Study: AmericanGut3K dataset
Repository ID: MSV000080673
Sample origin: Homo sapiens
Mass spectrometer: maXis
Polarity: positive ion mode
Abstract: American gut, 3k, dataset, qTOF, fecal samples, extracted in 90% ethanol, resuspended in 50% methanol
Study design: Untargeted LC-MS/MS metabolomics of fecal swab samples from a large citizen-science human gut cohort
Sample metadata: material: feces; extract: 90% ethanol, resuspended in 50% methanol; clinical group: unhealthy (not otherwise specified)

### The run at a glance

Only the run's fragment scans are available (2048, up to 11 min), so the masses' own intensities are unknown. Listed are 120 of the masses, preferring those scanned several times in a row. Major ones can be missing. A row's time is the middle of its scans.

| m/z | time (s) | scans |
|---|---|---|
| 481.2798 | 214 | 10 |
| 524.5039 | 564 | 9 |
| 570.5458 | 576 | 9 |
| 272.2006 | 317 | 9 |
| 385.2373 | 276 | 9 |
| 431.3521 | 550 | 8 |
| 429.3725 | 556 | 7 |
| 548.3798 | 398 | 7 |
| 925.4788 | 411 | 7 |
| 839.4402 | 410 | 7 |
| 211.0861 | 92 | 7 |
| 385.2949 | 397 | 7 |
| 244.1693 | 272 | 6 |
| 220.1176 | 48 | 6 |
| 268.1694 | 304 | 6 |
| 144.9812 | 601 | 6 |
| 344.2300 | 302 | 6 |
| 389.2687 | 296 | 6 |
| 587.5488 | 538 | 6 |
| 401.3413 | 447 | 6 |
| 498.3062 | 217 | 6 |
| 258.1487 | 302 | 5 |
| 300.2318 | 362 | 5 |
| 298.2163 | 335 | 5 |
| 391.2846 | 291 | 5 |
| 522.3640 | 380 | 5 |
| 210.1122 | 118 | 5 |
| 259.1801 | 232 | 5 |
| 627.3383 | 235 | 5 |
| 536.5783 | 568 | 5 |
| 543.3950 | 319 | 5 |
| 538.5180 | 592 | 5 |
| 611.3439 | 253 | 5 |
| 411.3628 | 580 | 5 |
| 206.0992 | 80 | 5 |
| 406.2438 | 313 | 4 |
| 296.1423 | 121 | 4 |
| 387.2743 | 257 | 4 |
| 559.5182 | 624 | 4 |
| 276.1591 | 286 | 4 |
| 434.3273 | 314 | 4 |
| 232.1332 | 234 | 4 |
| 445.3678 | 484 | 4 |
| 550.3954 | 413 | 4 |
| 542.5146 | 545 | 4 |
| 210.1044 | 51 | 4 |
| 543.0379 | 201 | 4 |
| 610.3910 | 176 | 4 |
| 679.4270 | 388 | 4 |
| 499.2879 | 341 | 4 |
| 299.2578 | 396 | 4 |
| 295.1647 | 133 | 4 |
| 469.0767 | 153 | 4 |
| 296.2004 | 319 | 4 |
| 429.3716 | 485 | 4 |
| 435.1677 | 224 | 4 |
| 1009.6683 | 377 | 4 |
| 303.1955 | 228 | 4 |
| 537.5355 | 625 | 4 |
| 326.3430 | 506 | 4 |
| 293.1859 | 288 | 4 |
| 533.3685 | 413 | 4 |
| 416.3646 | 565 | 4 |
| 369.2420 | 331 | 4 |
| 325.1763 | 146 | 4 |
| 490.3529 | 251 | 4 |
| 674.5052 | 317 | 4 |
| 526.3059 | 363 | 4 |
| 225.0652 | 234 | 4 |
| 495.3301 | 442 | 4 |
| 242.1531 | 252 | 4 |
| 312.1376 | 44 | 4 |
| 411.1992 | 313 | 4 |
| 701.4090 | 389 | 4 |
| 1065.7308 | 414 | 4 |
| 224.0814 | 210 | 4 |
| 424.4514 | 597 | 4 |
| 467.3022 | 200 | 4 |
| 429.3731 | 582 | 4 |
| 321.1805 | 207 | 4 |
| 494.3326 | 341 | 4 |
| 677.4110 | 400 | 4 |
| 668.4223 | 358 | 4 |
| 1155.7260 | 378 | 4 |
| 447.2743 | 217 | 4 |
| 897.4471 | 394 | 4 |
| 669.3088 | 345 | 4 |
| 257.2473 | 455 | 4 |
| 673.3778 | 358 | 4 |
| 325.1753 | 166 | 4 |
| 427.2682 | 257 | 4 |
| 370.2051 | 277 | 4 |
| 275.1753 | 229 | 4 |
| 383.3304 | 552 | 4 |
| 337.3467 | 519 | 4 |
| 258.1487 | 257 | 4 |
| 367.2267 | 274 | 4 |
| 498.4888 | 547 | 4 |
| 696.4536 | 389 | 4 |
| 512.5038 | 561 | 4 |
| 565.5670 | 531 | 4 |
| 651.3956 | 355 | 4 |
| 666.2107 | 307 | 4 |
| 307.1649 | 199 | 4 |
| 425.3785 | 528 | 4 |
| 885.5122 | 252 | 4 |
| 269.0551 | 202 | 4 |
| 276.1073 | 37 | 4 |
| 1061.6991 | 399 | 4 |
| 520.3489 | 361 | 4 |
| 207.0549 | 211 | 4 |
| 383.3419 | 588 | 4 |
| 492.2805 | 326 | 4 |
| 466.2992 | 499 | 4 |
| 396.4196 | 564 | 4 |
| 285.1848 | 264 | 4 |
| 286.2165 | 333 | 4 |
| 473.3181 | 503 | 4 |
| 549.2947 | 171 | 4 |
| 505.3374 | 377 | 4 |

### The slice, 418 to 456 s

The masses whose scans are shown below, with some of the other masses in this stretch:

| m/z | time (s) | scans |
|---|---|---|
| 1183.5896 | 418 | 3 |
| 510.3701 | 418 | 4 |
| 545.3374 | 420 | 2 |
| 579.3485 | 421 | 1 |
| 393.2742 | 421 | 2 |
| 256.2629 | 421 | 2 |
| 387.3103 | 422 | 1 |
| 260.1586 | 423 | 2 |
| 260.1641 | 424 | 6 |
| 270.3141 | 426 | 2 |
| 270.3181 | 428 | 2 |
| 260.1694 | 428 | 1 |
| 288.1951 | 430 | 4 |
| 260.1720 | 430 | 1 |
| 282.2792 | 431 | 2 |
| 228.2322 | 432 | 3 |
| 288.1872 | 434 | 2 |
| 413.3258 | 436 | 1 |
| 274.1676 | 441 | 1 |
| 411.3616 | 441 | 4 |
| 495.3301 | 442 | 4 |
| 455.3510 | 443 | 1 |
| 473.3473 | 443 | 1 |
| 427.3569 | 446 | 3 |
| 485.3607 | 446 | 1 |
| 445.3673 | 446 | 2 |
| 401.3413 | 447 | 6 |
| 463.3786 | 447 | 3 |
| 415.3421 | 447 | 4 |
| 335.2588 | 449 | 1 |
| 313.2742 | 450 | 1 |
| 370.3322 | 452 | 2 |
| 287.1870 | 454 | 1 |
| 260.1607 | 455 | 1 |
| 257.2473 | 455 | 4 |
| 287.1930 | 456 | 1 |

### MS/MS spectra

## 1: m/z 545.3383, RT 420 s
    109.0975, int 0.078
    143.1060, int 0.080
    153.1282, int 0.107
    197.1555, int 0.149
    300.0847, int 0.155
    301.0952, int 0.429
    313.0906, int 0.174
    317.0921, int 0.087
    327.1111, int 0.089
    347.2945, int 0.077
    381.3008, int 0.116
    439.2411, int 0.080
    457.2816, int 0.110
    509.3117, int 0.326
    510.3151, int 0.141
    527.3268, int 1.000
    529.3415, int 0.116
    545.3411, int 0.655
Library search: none. No formula scored well. Neutral losses: H2O to 527.3268.

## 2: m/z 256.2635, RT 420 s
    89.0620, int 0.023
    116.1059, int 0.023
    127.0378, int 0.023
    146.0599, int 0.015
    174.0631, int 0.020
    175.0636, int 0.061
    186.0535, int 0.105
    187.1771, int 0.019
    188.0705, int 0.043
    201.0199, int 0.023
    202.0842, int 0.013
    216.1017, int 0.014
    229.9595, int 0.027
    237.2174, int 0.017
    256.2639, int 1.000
The ion is C16H34NO+. A better scan would help confirm this.

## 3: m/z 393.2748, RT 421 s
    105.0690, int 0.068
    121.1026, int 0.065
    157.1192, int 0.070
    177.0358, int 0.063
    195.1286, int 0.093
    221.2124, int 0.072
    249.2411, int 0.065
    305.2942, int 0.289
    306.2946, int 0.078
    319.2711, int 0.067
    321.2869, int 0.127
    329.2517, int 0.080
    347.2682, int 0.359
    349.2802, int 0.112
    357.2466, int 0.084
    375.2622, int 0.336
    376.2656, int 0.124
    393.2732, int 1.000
Ion formula probably C22H37N2O4+.

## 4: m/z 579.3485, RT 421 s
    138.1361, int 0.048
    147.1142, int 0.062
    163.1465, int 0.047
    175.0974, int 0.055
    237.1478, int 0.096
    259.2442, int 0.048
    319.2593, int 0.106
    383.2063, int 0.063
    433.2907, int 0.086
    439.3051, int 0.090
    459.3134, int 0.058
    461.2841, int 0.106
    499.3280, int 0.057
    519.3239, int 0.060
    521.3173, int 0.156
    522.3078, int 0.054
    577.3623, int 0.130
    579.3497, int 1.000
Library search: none. No formula scored well. Neutral losses: C6H10O4 to 433.2907.

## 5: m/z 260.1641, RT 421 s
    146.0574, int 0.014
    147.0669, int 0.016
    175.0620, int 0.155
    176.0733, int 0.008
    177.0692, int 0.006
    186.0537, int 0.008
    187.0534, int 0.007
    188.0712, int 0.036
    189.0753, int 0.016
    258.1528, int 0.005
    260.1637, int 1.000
Putatively 2-heptyl-3-hydroxy-4(1H)-Quinolone (C16H21NO2, [M+H]+): CCCCCCCc1[nH]c2ccccc2c(=O)c1O.
Fragment ions:
  m/z 260.1637 C16H22NO2+ (precursor)
  m/z 188.0712 C11H10NO2+ (piece *CCc1[nH]c2ccccc2c(=O)c1O)
  m/z 175.0620 C10H9NO2+•
  m/z 147.0669 C9H9NO+•

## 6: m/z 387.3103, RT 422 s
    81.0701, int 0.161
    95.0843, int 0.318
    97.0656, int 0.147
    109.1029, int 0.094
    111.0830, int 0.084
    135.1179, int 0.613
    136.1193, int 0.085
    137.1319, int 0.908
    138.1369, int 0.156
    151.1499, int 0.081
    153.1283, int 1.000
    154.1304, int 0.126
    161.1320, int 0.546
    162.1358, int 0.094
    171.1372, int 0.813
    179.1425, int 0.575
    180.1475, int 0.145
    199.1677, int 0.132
Ion formula probably C22H43O5+.
Fragment ions:
  m/z 179.1425 C12H19O+
  m/z 171.1372 C10H19O2+
  m/z 161.1320 C12H17+
  m/z 137.1319 C10H17+
  m/z 97.0656 C6H9O+
  m/z 81.0701 C6H9+

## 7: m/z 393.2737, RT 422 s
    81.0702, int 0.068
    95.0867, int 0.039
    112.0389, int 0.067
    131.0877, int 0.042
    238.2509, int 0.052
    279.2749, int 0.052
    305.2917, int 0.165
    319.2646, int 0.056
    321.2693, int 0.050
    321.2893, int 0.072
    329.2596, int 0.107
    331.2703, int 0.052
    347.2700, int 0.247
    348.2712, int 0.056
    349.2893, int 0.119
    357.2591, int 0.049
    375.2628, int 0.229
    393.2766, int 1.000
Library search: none. No formula scored well. Neutral losses: H2O to 375.2628. Low-mass fragments fit 112.0389 C5H6NO2+, 81.0702 C6H9+.

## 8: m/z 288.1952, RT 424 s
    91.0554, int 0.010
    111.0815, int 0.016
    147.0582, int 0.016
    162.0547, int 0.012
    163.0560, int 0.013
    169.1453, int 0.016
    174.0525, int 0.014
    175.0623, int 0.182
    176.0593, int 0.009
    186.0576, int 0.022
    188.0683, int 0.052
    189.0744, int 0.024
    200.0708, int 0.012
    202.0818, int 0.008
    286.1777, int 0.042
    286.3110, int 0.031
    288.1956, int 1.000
The ion is C18H26NO2+. Likely class: Quinolines and derivatives.
Fragment ions:
  m/z 288.1956 C18H26NO2+ (precursor)
  m/z 175.0623 C10H9NO2+•
  m/z 162.0547 C9H8NO2+

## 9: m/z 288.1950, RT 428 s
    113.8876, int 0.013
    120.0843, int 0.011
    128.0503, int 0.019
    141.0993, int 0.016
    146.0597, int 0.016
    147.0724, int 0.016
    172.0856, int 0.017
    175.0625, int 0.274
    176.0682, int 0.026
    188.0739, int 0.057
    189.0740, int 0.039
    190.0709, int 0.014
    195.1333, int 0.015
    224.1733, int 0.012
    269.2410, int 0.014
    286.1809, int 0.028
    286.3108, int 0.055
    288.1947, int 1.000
The ion is C18H26NO2+. A better scan would help confirm this.
Fragment ions:
  m/z 288.1947 C18H26NO2+ (precursor)
  m/z 175.0625 C10H9NO2+•
  m/z 146.0597 C9H8NO+

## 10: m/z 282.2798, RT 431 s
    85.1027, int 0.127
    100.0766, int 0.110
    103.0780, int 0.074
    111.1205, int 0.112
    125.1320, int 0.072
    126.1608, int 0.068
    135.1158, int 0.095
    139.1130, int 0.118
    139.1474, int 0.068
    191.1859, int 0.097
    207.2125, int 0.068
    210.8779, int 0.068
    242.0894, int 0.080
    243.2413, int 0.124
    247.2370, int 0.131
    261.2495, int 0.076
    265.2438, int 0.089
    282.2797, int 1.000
The ion is C18H36NO+. A better scan would help confirm this.

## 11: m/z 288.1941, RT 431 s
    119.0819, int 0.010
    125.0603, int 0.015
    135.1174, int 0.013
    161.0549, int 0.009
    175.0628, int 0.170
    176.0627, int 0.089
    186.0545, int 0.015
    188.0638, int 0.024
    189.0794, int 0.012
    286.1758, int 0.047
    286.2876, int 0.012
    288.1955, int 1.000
Ion formula probably C18H26NO2+. A better scan would help confirm this.
Fragment ions:
  m/z 288.1955 C18H26NO2+ (precursor)
  m/z 175.0628 C10H9NO2+•
  m/z 135.1174 C10H15+
  m/z 125.0603 C7H9O2+

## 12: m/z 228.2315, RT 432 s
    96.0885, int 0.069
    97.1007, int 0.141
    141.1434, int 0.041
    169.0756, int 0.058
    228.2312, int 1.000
The ion is C14H30NO+.

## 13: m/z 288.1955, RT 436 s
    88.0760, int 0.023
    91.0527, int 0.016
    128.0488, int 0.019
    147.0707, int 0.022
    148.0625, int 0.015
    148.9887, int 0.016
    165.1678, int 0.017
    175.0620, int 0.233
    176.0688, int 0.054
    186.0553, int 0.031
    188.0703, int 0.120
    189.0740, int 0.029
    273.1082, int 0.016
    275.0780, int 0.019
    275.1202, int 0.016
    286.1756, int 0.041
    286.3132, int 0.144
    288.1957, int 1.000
The ion is C18H26NO2+. Likely class: Quinolines and derivatives.
Fragment ions:
  m/z 288.1957 C18H26NO2+ (precursor)
  m/z 188.0703 C11H10NO2+
  m/z 175.0620 C10H9NO2+•
  m/z 128.0488 C9H6N+
  m/z 88.0760 C4H10NO+

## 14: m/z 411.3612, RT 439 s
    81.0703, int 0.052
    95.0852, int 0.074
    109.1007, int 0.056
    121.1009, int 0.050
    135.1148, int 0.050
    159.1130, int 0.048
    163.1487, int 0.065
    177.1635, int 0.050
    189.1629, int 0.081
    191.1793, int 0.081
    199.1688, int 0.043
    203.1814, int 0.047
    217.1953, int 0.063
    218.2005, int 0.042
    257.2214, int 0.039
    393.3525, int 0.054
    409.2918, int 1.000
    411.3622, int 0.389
Ion formula probably C29H47O+. Some main peaks are unassigned, so the spectrum may be mixed.

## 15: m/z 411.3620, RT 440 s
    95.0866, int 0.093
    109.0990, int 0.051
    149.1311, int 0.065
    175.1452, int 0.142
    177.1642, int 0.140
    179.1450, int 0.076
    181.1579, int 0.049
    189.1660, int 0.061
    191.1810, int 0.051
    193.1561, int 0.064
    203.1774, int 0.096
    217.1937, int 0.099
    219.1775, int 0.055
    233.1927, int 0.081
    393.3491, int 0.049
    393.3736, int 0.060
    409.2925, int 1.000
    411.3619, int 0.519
Ion formula probably C29H47O+. Some main peaks are unassigned, so the spectrum may be mixed.

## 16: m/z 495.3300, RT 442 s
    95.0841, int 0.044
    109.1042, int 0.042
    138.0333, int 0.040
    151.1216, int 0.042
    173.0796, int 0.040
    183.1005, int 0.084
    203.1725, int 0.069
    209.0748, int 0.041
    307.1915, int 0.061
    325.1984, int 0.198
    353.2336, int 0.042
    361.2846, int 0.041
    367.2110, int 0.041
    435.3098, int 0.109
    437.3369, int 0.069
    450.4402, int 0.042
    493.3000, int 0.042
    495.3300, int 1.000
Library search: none. No formula scored well. Neutral losses: C2H4O2 to 435.3098.

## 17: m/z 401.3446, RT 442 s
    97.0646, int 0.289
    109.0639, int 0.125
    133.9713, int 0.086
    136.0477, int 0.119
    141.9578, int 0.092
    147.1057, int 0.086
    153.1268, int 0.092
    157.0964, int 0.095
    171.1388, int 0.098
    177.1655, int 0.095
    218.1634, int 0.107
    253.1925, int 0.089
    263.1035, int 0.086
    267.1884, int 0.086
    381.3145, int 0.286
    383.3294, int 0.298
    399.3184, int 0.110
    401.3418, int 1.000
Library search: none. No formula scored well. Low-mass fragments fit 97.0646 C6H9O+.

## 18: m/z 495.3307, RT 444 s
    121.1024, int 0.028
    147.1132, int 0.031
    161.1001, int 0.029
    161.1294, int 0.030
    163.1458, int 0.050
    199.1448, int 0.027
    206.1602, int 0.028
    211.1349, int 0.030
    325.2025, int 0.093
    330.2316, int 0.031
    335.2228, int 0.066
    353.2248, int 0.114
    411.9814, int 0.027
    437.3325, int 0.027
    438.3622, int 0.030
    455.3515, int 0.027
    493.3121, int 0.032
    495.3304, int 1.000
Ion formula probably C26H48NaO7+. This ion alone may not settle the call.

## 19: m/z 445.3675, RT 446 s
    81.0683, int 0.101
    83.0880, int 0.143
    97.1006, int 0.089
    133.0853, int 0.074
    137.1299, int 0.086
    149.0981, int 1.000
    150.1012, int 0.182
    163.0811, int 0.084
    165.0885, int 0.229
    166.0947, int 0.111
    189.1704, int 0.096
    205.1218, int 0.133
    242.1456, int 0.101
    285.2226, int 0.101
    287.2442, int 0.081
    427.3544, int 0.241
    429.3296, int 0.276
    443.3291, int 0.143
The ion is C29H49O3+. Some main peaks are unassigned, so the spectrum may be mixed.

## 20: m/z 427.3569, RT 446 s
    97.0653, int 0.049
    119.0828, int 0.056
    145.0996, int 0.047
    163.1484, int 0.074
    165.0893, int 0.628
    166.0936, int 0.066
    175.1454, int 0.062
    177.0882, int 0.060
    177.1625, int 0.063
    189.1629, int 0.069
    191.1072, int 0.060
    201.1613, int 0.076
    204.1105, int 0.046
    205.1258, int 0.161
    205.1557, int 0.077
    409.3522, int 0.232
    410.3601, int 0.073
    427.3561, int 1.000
Ion C29H47O2+, likely [M+H]+ of C29H46O2; structure open.

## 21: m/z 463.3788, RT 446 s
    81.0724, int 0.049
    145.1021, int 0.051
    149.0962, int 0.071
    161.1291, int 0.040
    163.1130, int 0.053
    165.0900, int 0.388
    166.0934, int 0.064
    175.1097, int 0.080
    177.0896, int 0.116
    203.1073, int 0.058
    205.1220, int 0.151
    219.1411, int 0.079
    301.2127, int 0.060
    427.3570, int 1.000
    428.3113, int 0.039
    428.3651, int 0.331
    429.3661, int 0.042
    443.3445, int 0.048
Ion formula probably C29H51O4+. A better scan would help confirm this.
Fragment ions:
  m/z 428.3651 C29H48O2+•
  m/z 427.3570 C29H47O2+
  m/z 205.1220 C13H17O2+
  m/z 165.0900 C10H13O2+
  m/z 149.0962 C10H13O+

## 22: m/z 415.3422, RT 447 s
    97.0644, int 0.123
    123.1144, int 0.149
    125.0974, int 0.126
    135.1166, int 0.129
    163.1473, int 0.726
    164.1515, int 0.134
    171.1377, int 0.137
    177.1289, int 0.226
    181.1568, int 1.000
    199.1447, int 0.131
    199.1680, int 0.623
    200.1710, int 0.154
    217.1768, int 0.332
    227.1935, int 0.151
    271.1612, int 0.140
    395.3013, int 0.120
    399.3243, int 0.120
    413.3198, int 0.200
Ion formula probably C24H47O5+. Some main peaks are unassigned, so the spectrum may be mixed.

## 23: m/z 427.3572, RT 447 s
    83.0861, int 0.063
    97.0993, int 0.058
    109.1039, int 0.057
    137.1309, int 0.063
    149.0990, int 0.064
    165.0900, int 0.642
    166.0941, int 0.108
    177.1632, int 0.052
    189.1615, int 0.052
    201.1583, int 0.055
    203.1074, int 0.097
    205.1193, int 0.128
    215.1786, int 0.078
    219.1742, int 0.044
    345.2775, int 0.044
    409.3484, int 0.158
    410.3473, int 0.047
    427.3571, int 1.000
Ion C29H47O2+, likely [M+H]+ of C29H46O2; structure open.
Fragment ions:
  m/z 427.3571 C29H47O2+ (precursor)
  m/z 345.2775 C23H37O2+
  m/z 219.1742 C15H23O+
  m/z 215.1786 C16H23+
  m/z 177.1632 C13H21+
  m/z 165.0900 C10H13O2+
  m/z 83.0861 C6H11+
Chance of each structure for C29H46O2 [M+H]+:
  CC(C)=CCCC(C)=CCCC(C)CCCC1(C)CCc2c(C)c(O)c(C)c(C)c2O1: 29%
  Cc1c(C)c2c(c(C)c1O)CCC(C)(CCCC(C)CC=CC(C)C=CCC(C)C)O2: 15%
  C=CC(C(C)CCC=C(C)CCCC(C)C)C1(C)CCc2c(C)c(O)c(C)c(C)c2O1: 7%
  something else: 49%

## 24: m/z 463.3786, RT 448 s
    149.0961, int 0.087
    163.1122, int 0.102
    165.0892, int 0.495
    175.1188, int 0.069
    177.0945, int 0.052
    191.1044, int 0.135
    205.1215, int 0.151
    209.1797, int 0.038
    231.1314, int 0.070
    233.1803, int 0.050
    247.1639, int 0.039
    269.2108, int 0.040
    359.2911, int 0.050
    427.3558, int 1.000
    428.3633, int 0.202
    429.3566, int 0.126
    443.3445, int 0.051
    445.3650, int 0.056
The ion is C29H51O4+. A better scan would help confirm this.
Fragment ions:
  m/z 445.3650 C29H49O3+
  m/z 428.3633 C29H48O2+•
  m/z 427.3558 C29H47O2+
  m/z 269.2108 C16H29O3+
  m/z 205.1215 C13H17O2+
  m/z 163.1122 C11H15O+
  m/z 149.0961 C10H13O+

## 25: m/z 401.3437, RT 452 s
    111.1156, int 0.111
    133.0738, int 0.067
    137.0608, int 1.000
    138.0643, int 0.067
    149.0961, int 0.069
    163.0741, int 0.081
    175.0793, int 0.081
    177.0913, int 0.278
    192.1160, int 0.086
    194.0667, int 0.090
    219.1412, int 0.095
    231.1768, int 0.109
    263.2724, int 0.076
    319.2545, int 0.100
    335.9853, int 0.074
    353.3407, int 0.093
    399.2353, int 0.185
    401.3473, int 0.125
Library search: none. No formula scored well. Low-mass fragments fit 149.0961 C10H13O+.

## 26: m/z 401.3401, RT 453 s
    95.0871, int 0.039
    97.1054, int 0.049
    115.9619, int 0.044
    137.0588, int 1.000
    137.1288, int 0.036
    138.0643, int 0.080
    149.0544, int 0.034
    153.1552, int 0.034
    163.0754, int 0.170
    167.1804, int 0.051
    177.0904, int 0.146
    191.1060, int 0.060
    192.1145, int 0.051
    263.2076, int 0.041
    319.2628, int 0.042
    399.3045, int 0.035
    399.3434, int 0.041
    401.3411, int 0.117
The ion is C27H45O2+. Likely class: Prenol lipids.
Fragment ions:
  m/z 401.3411 C27H45O2+ (precursor)
  m/z 319.2628 C21H35O2+
  m/z 191.1060 C12H15O2+
  m/z 177.0904 C11H13O2+
  m/z 163.0754 C10H11O2+
  m/z 137.0588 C8H9O2+

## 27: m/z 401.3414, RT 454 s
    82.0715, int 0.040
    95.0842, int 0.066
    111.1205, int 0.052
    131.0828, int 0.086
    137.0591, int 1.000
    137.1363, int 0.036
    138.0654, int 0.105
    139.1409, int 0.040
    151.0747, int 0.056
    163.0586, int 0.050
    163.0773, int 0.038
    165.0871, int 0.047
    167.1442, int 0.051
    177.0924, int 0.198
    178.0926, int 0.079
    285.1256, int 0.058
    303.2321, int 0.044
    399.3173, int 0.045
Ion C27H45O2+, likely [M+H]+ of C27H44O2; structure open.
Fragment ions:
  m/z 303.2321 C20H31O2+
  m/z 151.0747 C9H11O2+
  m/z 137.0591 C8H9O2+
Chance of each structure for C27H44O2 [M+H]+:
  2,8-dimethyl-2-(4,8,12-trimethyltridecyl)chromen-6-ol, Cc1cc(O)cc2c1OC(C)(CCCC(C)CCCC(C)CCCC(C)C)C=C2: 15%
  CC(=CCCC(C)CCCC1(C)CCc2cc(O)cc(C)c2O1)CCCC(C)C: 5%
  CC(=CCCC1(C)CCc2cc(O)cc(C)c2O1)CCCC(C)CCCC(C)C: 4%
  something else: 76%

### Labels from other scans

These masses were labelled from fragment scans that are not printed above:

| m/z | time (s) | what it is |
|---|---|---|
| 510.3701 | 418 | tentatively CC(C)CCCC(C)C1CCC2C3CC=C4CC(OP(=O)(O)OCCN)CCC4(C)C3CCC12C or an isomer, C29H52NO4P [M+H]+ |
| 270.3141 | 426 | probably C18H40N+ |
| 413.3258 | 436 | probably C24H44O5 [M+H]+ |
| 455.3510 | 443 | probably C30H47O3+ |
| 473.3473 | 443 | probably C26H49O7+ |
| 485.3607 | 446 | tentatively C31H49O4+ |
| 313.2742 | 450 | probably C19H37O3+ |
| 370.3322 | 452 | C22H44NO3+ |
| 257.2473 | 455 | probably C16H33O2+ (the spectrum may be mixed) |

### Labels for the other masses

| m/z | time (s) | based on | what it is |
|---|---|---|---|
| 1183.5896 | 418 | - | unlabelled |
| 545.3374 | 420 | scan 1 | unlabelled |
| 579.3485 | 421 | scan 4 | unlabelled |
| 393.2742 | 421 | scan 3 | tentatively C22H37N2O4+ |
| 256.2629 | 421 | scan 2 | probably C16H34NO+ |
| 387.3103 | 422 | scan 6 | tentatively C22H43O5+ |
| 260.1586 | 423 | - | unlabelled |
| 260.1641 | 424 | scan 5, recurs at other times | putatively 2-heptyl-3-hydroxy-4(1H)-Quinolone, C16H21NO2 [M+H]+ (perhaps background, or a peak's tail) |
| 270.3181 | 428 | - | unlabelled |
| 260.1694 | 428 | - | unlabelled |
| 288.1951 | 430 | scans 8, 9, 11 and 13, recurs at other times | C18H26NO2+ (perhaps background, or a peak's tail) |
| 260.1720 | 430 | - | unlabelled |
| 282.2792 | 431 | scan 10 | probably C18H36NO+ |
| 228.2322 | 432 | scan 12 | probably C14H30NO+ |
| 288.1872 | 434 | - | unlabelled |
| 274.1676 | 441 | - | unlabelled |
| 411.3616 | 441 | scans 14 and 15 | tentatively C29H47O+ (the spectrum may be mixed) |
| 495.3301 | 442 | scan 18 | tentatively C26H48NaO7+ |
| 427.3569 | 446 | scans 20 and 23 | probably C29H46O2 [M+H]+ |
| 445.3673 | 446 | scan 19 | probably C29H49O3+ (the spectrum may be mixed) |
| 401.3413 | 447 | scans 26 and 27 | probably C27H44O2 [M+H]+ |
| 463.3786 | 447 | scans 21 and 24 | tentatively C29H51O4+ |
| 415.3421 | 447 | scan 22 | tentatively C24H47O5+ (the spectrum may be mixed) |
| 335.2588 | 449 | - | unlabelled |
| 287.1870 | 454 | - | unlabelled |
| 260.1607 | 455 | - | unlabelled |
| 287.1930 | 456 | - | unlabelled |